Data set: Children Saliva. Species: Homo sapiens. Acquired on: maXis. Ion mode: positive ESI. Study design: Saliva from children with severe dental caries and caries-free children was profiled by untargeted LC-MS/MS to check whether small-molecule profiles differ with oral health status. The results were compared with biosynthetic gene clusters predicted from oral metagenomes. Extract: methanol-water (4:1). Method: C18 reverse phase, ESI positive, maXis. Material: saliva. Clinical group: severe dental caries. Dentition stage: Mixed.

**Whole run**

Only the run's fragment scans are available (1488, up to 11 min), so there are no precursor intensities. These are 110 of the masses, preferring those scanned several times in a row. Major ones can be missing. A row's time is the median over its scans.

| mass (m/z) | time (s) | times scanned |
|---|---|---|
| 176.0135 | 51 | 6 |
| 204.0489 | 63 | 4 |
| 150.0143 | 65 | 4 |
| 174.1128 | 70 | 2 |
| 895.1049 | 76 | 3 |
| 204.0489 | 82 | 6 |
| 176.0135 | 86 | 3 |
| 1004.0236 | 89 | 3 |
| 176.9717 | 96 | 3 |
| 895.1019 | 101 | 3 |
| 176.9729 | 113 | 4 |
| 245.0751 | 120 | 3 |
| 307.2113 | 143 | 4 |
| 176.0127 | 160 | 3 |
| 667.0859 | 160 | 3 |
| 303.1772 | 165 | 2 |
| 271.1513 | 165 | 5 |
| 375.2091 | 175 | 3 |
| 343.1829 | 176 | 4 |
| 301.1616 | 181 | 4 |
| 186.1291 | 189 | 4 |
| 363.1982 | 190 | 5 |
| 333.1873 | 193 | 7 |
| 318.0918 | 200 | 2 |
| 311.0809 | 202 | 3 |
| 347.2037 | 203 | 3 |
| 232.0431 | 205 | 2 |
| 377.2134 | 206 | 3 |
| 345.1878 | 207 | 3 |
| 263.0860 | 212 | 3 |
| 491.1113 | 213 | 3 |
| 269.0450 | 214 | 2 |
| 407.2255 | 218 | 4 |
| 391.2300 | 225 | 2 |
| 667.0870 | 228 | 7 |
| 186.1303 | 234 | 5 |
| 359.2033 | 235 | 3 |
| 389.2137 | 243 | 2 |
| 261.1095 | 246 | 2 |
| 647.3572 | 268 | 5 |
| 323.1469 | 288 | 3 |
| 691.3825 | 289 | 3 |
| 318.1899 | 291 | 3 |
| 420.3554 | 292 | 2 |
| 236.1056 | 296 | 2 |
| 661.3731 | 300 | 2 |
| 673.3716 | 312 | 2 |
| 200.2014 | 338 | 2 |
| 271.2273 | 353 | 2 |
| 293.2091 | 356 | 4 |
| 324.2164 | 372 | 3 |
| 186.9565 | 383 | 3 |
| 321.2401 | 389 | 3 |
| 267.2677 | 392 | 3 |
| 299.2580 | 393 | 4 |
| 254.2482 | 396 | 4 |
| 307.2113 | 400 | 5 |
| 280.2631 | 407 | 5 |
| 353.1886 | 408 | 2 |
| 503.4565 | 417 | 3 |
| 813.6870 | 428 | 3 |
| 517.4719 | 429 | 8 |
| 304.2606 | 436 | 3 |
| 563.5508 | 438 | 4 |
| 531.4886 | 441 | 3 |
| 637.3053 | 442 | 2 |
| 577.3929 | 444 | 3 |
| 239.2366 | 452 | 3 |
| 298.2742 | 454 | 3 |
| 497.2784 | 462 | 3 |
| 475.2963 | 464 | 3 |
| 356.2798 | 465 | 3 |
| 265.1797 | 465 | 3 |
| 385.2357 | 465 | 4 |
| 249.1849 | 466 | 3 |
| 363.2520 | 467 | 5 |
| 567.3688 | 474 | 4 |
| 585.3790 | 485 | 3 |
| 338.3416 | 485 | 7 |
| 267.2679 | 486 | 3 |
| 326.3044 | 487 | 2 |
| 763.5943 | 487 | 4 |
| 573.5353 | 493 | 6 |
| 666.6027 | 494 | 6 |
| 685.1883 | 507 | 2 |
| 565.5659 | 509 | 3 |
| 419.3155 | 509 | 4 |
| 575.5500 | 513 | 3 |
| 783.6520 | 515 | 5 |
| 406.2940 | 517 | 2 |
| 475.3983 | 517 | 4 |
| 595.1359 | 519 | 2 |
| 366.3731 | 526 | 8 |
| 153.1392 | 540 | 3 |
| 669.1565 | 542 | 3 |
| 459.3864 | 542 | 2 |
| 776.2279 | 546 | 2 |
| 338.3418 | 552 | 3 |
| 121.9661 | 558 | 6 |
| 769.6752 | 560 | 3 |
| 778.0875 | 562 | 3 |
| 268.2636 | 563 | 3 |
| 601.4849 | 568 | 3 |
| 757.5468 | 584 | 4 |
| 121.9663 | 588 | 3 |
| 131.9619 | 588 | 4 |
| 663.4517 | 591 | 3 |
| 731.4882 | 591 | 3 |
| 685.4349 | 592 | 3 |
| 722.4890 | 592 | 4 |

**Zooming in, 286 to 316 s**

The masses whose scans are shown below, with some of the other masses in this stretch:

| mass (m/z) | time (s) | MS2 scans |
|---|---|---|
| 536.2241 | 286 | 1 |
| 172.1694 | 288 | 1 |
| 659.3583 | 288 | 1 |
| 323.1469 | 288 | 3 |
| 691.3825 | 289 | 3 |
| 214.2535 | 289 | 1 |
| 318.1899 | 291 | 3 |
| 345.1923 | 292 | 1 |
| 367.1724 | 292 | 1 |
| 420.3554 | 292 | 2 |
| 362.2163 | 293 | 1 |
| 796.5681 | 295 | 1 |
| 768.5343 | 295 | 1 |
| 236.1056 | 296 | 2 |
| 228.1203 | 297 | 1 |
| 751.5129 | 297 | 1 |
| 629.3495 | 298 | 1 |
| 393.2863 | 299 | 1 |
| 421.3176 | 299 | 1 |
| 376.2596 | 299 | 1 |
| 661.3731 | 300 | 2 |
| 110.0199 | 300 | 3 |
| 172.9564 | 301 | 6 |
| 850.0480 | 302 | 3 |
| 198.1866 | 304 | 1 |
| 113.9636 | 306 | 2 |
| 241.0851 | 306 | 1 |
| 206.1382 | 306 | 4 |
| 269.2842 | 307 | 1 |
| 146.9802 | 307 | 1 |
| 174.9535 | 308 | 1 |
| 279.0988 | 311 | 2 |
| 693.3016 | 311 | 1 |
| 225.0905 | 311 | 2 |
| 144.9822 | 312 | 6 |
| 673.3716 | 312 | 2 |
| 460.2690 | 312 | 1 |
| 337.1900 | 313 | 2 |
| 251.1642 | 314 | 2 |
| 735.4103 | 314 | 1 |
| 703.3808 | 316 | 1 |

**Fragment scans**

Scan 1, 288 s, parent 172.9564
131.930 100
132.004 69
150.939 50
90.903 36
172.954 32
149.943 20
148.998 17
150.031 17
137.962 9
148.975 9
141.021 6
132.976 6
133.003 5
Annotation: Reads as inorganic or metal-containing ion. Estimated probability 0.80.

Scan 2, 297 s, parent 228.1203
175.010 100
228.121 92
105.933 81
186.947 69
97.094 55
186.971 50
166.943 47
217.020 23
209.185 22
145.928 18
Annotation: Tentative composition C9H19NNaO4+. Another ion of the same compound would help confirm this. Much of the strong signal is not assigned to this ion.

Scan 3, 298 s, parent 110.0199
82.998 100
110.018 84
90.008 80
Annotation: Reads as inorganic or metal-containing ion. A better scan would help confirm this. Estimated probability 0.72.

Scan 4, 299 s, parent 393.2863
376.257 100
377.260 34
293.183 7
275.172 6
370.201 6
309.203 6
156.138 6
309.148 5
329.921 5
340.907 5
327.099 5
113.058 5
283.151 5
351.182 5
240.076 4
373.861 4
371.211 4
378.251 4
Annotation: Tentative composition C21H37N4O3+. Estimated probability 0.57.
Annotated peaks: m/z 156.138 C9H18NO+; m/z 376.257 C21H34N3O3+ (NH3 lost)

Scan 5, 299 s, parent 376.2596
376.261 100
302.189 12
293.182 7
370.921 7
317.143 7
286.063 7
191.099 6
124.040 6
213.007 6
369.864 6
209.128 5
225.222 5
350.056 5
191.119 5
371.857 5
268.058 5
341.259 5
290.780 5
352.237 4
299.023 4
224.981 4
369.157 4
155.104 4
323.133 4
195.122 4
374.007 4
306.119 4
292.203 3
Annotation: Tentative composition C21H34N3O3+. A better scan would help confirm this.

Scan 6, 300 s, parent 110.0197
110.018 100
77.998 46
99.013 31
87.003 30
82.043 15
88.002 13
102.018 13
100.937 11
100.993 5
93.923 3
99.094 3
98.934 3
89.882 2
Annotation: Reads as inorganic or metal-containing ion. A better scan would help confirm this. Estimated probability 0.74.

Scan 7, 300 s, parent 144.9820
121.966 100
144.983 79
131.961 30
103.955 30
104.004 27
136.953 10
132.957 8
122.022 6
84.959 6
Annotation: Reads as inorganic or metal-containing ion. Estimated probability 0.80.

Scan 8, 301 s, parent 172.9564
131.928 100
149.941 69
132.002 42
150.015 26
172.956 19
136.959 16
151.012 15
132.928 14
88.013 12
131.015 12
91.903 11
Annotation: Reads as inorganic or metal-containing ion. Estimated probability 0.80.

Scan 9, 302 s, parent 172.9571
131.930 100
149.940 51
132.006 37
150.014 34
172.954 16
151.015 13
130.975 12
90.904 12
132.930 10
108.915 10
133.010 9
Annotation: Reads as inorganic or metal-containing ion. Estimated probability 0.80.

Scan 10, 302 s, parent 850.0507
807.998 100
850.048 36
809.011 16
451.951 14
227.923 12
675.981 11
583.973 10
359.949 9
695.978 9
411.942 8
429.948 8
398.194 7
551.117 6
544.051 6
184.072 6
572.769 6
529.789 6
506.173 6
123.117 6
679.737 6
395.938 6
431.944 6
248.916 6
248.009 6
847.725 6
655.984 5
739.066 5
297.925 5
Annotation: Losses from the precursor: C3H6 to 807.998. By mass alone: 123.117 C9H15+. No confident formula. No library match.

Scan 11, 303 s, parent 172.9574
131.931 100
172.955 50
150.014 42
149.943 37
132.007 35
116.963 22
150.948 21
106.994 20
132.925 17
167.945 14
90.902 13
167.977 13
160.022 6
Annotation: Reads as inorganic or metal-containing ion. A better scan would help confirm this. Estimated probability 0.78.

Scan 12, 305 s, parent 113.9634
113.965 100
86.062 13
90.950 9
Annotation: Reads as inorganic or metal-containing ion. A better scan would help confirm this. Estimated probability 0.74.

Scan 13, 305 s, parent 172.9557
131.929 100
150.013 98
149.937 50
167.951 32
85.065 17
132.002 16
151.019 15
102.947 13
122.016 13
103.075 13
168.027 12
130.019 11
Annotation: Reads as inorganic or metal-containing ion. Estimated probability 0.80.

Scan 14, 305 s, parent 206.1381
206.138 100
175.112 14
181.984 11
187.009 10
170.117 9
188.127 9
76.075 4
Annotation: Tentative composition C9H20NO4+.

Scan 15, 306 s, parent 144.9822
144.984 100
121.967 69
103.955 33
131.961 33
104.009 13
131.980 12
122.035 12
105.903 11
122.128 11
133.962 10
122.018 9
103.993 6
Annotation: Probably not a sample metabolite as such: iron adduct ion, FeC3H7NO2+. Estimated probability 0.95.

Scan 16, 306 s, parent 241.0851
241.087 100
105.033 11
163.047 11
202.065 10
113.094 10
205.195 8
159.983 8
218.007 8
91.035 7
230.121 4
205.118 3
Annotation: Tentative composition C15H13O3+. A better scan would help confirm this.

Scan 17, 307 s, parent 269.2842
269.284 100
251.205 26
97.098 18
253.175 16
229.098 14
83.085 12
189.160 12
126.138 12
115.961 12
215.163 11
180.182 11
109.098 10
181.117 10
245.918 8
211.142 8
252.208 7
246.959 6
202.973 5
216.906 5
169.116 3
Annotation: Tentative composition C18H37O+. A better scan would help confirm this.

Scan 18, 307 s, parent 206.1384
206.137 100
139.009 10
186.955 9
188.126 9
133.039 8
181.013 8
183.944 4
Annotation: Composition C9H20NO4+; not identified further. A better scan would help confirm this.

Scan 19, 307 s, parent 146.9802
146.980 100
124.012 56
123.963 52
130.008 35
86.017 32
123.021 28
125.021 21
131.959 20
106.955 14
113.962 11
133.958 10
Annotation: Reads as inorganic or metal-containing ion. A better scan would help confirm this. Estimated probability 0.68.

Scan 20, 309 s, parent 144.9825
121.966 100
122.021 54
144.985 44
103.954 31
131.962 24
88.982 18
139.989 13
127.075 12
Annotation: Reads as inorganic or metal-containing ion. Estimated probability 0.80.

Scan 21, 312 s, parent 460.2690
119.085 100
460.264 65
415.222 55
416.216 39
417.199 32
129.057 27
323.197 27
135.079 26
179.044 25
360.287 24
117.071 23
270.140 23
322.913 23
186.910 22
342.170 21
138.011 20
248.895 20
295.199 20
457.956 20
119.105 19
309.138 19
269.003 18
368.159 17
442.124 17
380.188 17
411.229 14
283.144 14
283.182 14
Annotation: By mass alone: 119.085 C9H11+, 117.071 C9H9+. No confident formula. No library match.

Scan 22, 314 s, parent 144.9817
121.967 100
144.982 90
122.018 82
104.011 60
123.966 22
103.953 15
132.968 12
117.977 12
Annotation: Probably not a sample metabolite as such: iron adduct ion, FeC3H7NO2+. Estimated probability 0.96.

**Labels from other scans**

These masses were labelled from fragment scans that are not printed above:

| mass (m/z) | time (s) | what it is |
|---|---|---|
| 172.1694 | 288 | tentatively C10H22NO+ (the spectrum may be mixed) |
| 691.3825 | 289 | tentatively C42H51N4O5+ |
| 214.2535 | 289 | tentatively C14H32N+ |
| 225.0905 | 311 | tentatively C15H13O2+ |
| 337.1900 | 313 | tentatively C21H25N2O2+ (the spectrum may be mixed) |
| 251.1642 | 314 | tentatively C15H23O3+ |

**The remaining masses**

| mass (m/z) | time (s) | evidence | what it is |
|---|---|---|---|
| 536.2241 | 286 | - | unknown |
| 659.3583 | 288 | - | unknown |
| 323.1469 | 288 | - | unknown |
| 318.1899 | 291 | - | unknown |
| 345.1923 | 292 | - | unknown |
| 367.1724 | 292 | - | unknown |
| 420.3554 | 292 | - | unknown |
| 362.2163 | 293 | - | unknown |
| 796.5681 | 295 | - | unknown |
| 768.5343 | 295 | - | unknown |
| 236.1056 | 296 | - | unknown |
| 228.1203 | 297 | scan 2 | tentatively C9H19NNaO4+ (the spectrum may be mixed) |
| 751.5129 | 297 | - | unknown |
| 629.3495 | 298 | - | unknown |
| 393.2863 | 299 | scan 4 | tentatively C21H37N4O3+ |
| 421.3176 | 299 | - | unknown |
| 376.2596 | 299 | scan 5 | tentatively C21H34N3O3+ |
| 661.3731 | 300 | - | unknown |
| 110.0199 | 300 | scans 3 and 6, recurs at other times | probably an inorganic or metal-containing ion (perhaps background, or a peak's tail) |
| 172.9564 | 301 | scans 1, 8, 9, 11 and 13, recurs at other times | probably an inorganic or metal-containing ion (perhaps background, or a peak's tail) |
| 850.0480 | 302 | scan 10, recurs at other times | unknown (perhaps background, or a peak's tail) |
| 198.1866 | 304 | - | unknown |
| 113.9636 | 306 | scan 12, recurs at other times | probably an inorganic or metal-containing ion (perhaps background, or a peak's tail) |
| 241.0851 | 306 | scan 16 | tentatively C15H13O3+ |
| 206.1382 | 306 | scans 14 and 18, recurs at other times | tentatively C9H20NO4+ (perhaps background, or a peak's tail) |
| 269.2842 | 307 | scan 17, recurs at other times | tentatively C18H37O+ (perhaps background, or a peak's tail) |
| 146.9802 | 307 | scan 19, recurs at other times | probably an inorganic or metal-containing ion (perhaps background, or a peak's tail) |
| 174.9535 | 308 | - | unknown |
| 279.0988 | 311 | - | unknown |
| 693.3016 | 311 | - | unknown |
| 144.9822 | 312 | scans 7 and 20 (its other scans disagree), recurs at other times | probably an inorganic or metal-containing ion (perhaps background, or a peak's tail) |
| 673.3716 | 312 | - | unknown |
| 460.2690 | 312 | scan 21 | unknown |
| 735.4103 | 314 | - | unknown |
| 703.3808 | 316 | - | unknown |